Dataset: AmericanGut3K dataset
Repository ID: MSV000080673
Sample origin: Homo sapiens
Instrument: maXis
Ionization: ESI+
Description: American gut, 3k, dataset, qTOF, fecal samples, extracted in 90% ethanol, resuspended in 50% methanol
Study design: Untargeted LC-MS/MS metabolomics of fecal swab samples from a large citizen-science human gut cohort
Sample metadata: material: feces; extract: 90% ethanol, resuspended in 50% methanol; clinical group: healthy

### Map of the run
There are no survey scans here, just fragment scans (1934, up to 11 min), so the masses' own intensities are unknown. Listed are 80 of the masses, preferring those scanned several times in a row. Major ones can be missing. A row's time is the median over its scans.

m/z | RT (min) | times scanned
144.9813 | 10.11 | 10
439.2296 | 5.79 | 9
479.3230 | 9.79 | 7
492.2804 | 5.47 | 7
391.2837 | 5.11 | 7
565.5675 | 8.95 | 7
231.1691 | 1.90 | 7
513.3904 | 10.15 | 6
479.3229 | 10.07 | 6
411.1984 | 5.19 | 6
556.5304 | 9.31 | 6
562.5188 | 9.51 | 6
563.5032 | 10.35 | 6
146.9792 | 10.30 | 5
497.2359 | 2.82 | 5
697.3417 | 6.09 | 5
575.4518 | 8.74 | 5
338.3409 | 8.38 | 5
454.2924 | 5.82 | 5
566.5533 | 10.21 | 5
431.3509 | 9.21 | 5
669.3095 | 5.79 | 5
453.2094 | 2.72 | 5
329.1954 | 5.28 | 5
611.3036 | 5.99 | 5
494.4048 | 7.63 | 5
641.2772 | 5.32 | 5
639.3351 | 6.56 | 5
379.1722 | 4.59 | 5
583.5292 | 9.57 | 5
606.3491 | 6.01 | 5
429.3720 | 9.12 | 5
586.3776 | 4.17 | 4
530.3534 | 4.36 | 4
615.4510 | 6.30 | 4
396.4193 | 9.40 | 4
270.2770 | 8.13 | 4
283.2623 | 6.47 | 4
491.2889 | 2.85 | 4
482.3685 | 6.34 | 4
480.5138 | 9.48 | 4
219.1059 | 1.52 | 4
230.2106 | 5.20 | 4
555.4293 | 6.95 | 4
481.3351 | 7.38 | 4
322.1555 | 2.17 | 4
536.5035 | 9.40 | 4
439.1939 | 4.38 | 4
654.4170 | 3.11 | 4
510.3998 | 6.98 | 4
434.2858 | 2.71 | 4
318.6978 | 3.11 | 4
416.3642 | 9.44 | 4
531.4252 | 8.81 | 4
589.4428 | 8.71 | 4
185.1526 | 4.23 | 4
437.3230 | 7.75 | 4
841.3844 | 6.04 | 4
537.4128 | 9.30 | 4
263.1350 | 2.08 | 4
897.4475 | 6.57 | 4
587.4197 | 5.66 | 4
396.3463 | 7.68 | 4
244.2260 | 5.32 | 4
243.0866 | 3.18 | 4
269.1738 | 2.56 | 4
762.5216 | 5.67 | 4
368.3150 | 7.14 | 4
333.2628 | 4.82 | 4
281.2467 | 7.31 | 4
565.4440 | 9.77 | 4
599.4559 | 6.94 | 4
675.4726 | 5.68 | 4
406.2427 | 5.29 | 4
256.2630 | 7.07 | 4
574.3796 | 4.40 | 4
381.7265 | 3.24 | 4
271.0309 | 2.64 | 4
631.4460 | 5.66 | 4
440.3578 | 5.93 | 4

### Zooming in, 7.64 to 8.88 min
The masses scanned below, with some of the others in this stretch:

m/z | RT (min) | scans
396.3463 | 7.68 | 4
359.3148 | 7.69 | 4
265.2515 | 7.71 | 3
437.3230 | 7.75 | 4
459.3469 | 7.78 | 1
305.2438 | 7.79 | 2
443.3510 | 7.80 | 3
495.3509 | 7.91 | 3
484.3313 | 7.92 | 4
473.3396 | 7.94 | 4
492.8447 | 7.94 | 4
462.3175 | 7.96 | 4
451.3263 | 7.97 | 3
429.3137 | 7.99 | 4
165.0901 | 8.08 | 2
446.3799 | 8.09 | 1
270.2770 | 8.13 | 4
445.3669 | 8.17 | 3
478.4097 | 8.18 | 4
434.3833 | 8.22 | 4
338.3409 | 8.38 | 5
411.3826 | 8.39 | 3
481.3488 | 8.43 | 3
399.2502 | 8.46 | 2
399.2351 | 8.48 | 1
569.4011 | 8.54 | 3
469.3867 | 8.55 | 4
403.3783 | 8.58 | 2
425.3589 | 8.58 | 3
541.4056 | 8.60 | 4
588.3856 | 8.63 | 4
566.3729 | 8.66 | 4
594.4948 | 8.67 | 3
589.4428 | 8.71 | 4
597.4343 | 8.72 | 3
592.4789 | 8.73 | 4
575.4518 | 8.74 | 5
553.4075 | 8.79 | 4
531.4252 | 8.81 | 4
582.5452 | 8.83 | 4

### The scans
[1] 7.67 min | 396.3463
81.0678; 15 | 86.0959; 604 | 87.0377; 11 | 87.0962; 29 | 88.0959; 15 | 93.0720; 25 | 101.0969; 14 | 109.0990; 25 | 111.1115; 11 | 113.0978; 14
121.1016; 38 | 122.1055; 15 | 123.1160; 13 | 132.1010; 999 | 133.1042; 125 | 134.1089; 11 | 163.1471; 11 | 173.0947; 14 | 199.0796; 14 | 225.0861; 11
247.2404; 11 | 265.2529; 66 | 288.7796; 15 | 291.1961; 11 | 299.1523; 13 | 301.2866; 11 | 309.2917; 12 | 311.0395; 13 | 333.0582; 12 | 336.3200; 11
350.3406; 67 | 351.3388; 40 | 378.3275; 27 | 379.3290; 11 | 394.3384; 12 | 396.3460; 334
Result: Lipid FA 18:1 amide of leucine (C24H45NO3, [M+H]+), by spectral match.
Annotated peaks:
- m/z 396.3460 precursor
- m/z 350.3406 C23H44NO+
- m/z 247.2404 C18H31+
- m/z 163.1471 C12H19+
- m/z 132.1010 C6H14NO2+
- m/z 123.1160 C9H15+
- m/z 86.0959 C5H12N+

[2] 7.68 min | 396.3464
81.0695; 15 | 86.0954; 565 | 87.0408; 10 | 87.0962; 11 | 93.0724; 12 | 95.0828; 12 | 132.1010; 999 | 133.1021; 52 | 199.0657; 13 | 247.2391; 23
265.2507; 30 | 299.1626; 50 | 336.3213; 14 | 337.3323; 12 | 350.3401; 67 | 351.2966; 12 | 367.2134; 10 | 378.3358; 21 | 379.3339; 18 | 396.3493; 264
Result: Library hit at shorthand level: FA 18:1 amide of leucine | C24H45NO3 | [M+H]+.
Annotated peaks:
- m/z 350.3401 C23H44NO+
- m/z 265.2507 C18H33O+
- m/z 247.2391 C18H31+
- m/z 132.1010 C6H14NO2+
- m/z 86.0954 C5H12N+
- m/z 81.0695 C6H9+

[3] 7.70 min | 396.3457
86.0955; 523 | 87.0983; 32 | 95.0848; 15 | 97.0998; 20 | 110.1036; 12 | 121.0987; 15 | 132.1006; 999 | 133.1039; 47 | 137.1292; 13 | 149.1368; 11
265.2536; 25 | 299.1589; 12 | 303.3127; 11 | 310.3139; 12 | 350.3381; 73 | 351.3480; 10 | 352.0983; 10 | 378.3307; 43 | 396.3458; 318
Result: C24H45NO3, seen as [M+H]+: FA 18:1 amide of leucine.
Annotated peaks:
- m/z 396.3458 precursor
- m/z 350.3381 C23H44NO+
- m/z 132.1006 C6H14NO2+
- m/z 97.0998 C7H13+
- m/z 95.0848 C7H11+
- m/z 86.0955 C5H12N+

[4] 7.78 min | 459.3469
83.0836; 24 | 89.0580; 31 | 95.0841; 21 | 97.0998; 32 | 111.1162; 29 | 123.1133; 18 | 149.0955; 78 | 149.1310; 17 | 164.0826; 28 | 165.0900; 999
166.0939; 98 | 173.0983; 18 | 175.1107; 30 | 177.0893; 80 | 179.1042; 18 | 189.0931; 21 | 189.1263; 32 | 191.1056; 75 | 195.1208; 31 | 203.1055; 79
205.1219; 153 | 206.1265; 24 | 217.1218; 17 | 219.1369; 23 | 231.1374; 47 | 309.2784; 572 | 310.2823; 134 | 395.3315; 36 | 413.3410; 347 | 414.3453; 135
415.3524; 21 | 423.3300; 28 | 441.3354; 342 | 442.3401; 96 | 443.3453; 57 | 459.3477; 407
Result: Composition C29H47O4+; not identified further. Estimated probability 0.99. Class: Prenol lipids.
Annotated peaks:
- m/z 459.3477 precursor
- m/z 441.3354 C29H45O3+
- m/z 413.3410 C28H45O2+
- m/z 309.2784 C20H37O2+
- m/z 231.1374 C15H19O2+
- m/z 205.1219 C13H17O2+
- m/z 203.1055 C13H15O2+
- m/z 191.1056 C12H15O2+
- m/z 177.0893 C11H13O2+
- m/z 165.0900 C10H13O2+
- m/z 149.0955 C10H13O+

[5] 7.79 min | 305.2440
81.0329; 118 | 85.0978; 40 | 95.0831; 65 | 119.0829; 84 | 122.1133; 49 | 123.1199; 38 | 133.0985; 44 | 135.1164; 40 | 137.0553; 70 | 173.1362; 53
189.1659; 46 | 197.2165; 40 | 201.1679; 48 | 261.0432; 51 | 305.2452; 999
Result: Composition C18H34NaO2+; not identified further. Another ion of the same compound would help confirm this. Estimated probability 0.93.
Annotated peaks:
- m/z 305.2452 precursor
- m/z 137.0553 C6H10NaO2+
- m/z 135.1164 C10H15+
- m/z 81.0329 C5H5O+

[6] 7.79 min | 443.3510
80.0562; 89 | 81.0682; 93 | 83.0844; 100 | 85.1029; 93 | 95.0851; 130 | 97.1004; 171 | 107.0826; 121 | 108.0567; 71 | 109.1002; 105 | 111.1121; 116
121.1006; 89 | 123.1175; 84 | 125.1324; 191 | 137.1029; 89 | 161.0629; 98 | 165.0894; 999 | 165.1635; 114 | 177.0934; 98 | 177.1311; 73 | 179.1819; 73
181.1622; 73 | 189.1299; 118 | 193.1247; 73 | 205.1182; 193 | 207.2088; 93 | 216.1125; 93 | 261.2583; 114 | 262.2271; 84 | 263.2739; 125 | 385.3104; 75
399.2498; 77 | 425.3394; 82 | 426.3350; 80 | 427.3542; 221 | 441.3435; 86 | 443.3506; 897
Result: Composition C29H47O3+; not identified further. Estimated probability 0.98.
Annotated peaks:
- m/z 425.3394 C29H45O2+
- m/z 207.2088 C15H27+
- m/z 165.1635 C12H21+
- m/z 165.0894 C10H13O2+
- m/z 125.1324 C9H17+
- m/z 121.1006 C9H13+
- m/z 109.1002 C8H13+
- m/z 97.1004 C7H13+
- m/z 95.0851 C7H11+
- m/z 83.0844 C6H11+
Possible structures for C29H46O3 [M+H]+ (probability):
- 0.22 CC(C)=CCCC(C)=CCCC(C)=CCCC(C)(O)CCc1c(C)c(O)c(C)c(C)c1O
- 0.11 CC(C)=CCCC(C)=CCCC(C)=CCCC(C)(O)CCc1c(C)c(C)c(O)c(O)c1C
- 0.06 CCC(C)=CCCC(C)=CCCC(C)=CCC(C)(O)CCc1c(C)c(O)c(C)c(C)c1O
- 0.61 something else

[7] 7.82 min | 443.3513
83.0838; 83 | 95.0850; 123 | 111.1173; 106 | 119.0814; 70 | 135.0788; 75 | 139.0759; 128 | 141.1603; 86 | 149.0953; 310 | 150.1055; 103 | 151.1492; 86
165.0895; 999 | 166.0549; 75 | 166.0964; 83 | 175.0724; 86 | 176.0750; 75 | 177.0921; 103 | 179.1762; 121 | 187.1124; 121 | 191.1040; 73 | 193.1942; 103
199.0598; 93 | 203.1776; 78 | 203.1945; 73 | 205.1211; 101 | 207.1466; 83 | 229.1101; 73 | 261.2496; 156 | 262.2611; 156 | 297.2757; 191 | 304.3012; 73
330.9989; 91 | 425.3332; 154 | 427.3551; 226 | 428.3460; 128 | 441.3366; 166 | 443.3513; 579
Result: Composition C29H47O3+; not identified further. Estimated probability 0.99.
Annotated peaks:
- m/z 443.3513 precursor
- m/z 297.2757 C19H37O2+
- m/z 205.1211 C13H17O2+
- m/z 203.1776 C15H23+
- m/z 193.1942 C14H25+
- m/z 165.0895 C10H13O2+
- m/z 149.0953 C10H13O+
- m/z 135.0788 C9H11O+
- m/z 95.0850 C7H11+
Possible structures for C29H46O3 [M+H]+ (probability):
- 0.22 CC(C)=CCCC(C)=CCCC(C)=CCCC(C)(O)CCc1c(C)c(O)c(C)c(C)c1O
- 0.07 CCC(C)=CCCC(C)=CCCC(C)=CCC(C)(O)CCc1c(C)c(O)c(C)c(C)c1O
- 0.07 CC(C)=CCCC(C)=CCCC(C)=CCCC(C)(O)CCc1c(C)c(C)c(O)c(O)c1C
- 0.64 something else

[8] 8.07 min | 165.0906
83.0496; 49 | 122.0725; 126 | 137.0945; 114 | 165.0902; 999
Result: Composition C10H13O2+; not identified further. Possibly formed in the source. Estimated probability 0.94.
Annotated peaks:
- m/z 165.0902 precursor
- m/z 137.0945 C9H13O+
- m/z 122.0725 C8H10O+•
- m/z 83.0496 C5H7O+

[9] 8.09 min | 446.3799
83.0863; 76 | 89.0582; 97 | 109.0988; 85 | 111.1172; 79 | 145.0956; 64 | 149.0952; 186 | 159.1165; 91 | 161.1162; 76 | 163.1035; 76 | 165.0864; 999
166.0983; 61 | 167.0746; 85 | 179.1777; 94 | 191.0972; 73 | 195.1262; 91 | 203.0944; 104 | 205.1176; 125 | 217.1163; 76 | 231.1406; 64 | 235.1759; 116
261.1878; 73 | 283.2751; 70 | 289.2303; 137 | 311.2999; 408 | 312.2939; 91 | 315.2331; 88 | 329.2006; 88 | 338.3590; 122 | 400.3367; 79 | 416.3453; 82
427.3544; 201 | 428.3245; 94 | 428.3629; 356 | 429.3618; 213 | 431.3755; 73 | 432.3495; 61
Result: Fragments with one fitting formula: 159.1165 C12H15+, 145.0956 C6H13N2O2+, 89.0582 C4H9O2+.

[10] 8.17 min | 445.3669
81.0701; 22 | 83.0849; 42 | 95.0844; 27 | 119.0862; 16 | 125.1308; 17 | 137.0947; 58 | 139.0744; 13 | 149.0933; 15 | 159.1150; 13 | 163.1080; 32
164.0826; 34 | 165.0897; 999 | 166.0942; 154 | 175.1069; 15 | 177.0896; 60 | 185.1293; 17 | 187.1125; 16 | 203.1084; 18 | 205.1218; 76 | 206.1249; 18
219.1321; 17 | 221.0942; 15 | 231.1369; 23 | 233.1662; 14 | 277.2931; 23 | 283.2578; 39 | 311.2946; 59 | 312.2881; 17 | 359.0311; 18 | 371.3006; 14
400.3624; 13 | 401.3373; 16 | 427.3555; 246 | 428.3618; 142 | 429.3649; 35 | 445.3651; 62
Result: Composition C29H49O3+; not identified further. Estimated probability 1.00.
Annotated peaks:
- m/z 445.3651 precursor
- m/z 428.3618 C29H48O2+•
- m/z 427.3555 C29H47O2+
- m/z 205.1218 C13H17O2+
- m/z 177.0896 C11H13O2+
- m/z 165.0897 C10H13O2+
- m/z 137.0947 C9H13O+
- m/z 83.0849 C6H11+

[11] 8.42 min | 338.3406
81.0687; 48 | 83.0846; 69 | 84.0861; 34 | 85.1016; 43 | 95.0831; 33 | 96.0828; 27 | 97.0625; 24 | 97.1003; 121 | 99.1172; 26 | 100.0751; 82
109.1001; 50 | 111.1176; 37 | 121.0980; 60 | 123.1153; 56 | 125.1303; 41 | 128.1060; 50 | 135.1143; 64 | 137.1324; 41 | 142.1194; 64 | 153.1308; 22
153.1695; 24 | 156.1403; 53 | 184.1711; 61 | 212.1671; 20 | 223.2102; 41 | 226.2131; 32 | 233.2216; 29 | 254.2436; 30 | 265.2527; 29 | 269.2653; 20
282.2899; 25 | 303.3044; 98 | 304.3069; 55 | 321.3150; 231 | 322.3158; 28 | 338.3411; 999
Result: Ion C22H44NO+, likely [M+H]+ of C22H43NO; structure open. Estimated probability 0.93. Class: Fatty Acyls.
Annotated peaks:
- m/z 338.3411 precursor
- m/z 321.3150 C22H41O+
- m/z 303.3044 C22H39+
- m/z 137.1324 C10H17+
- m/z 128.1060 C7H14NO+
- m/z 123.1153 C9H15+
- m/z 109.1001 C8H13+
- m/z 100.0751 C5H10NO+
- m/z 97.1003 C7H13+
- m/z 85.1016 C6H13+
- m/z 83.0846 C6H11+
- m/z 81.0687 C6H9+

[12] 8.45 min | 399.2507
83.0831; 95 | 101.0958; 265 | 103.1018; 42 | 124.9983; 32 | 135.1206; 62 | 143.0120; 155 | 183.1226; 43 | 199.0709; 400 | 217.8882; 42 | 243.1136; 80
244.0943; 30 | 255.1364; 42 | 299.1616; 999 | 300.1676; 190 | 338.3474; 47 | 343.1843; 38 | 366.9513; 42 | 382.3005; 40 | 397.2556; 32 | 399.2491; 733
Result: C18H39O7P, [M+H]+: Tri(butoxyethyl)phosphate or an isomer (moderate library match). CCCCOCCOP(=O)(OCCOCCCC)OCCOCCCC.
Annotated peaks:
- m/z 399.2491 precursor
- m/z 299.1616 C12H28O6P+
- m/z 199.0709 C6H16O5P+
- m/z 124.9983 C2H6O4P+
- m/z 101.0958 C6H13O+

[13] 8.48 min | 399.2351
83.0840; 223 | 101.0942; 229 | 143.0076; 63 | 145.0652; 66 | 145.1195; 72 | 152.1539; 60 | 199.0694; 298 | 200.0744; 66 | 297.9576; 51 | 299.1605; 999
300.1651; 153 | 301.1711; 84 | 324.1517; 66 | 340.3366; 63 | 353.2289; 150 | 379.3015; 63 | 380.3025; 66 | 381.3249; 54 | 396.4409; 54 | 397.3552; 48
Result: Mass differences fit CH2O2 to 353.2289. Fragments with one fitting formula: 83.0840 C6H11+.

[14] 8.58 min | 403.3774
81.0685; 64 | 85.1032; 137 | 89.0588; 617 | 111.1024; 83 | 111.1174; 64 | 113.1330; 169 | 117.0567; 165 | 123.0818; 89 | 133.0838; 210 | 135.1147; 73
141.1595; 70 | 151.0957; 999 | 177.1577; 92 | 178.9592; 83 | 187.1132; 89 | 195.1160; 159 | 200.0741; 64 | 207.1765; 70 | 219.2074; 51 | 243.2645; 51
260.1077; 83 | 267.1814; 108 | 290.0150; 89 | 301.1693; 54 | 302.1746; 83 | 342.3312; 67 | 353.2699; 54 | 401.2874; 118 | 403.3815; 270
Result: Ion C24H51O4+, likely [M+H]+ of C24H50O4; structure open. Estimated probability 0.90.
Annotated peaks:
- m/z 151.0957 C6H15O4+
- m/z 81.0685 C6H9+
Possible structures for C24H50O4 [M+H]+ (probability):
- 0.43 2-[2-(2-octadecoxyethoxy)ethoxy]ethanol, CCCCCCCCCCCCCCCCCCOCCOCCOCCO
- 0.57 something else

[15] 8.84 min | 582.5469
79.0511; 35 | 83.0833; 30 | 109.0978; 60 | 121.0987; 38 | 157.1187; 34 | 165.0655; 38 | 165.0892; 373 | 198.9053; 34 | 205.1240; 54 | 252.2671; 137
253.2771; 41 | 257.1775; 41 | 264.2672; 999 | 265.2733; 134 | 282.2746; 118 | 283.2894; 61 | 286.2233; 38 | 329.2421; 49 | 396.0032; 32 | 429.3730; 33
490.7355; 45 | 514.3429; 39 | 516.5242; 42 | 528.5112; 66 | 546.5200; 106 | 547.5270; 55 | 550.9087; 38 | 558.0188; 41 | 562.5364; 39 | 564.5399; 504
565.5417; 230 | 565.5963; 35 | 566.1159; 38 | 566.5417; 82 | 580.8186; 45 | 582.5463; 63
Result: Ion C36H72NO4+, likely [M+H]+ of C36H71NO4; structure open. Estimated probability 0.94.
Annotated peaks:
- m/z 582.5463 precursor
- m/z 546.5200 C36H68NO2+
- m/z 528.5112 C36H66NO+
- m/z 264.2672 C18H34N+
- m/z 252.2671 C17H34N+
- m/z 165.0892 C10H13O2+

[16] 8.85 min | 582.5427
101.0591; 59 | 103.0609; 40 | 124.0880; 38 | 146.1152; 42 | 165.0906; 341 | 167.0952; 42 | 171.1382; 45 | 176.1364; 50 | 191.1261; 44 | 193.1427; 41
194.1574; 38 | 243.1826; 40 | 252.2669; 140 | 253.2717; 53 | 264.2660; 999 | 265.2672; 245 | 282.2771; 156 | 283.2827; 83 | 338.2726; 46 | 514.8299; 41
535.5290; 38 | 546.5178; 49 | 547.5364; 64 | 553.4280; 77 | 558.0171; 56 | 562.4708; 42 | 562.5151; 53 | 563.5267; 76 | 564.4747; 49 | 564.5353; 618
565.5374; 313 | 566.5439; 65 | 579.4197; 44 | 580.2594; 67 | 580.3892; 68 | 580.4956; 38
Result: Ion C36H72NO4+, likely [M+H]+ of C36H71NO4; structure open. Estimated probability 0.93.
Annotated peaks:
- m/z 546.5178 C36H68NO2+
- m/z 282.2771 C18H36NO+
- m/z 264.2660 C18H34N+
- m/z 252.2669 C17H34N+
- m/z 193.1427 C9H21O4+
- m/z 191.1261 C9H19O4+
- m/z 165.0906 C10H13O2+
- m/z 101.0591 C5H9O2+

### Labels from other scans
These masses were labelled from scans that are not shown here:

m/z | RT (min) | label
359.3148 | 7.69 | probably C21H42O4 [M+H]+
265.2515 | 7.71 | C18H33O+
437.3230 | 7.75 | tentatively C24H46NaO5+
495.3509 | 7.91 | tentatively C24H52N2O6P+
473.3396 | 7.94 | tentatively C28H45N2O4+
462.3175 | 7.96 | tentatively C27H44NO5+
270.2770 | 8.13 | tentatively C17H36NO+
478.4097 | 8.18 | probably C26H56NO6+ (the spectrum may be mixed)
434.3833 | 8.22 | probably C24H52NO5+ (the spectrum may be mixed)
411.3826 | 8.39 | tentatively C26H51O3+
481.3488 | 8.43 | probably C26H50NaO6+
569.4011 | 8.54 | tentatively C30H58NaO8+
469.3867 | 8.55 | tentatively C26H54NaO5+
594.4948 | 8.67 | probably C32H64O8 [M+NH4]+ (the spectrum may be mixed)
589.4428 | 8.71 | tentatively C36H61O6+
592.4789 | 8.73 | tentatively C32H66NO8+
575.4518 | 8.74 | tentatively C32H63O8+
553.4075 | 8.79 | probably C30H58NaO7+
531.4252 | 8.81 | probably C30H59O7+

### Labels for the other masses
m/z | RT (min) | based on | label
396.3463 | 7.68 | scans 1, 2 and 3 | putatively FA 18:1 amide of leucine, C24H45NO3 [M+H]+
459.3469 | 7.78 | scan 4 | C29H47O4+
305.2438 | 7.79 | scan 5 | probably C18H34NaO2+
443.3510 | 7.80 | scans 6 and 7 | C29H47O3+
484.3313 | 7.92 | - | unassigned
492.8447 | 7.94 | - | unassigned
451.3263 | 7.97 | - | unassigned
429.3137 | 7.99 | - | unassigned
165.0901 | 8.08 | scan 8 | C10H13O2+
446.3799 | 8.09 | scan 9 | unassigned
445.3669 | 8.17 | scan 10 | C29H49O3+
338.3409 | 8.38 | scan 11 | probably C22H43NO [M+H]+
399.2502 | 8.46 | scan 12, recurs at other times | tentatively Tri(butoxyethyl)phosphate or an isomer, C18H39O7P [M+H]+, usually a lab contaminant (perhaps background, or a peak's tail)
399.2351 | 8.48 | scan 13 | unassigned
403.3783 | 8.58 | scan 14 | probably C24H50O4 [M+H]+
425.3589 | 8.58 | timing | probably [M+Na]+ of the molecule that gives 403.3783 (C24H50O4)
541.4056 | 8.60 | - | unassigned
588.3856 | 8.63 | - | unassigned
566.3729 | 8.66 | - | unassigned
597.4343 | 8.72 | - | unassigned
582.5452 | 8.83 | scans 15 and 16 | probably C36H71NO4 [M+H]+

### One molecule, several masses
- At 8.58 min, 2 masses probably come from one molecule, C24H50O4: 403.3783 [M+H]+ and 425.3589 [M+Na]+.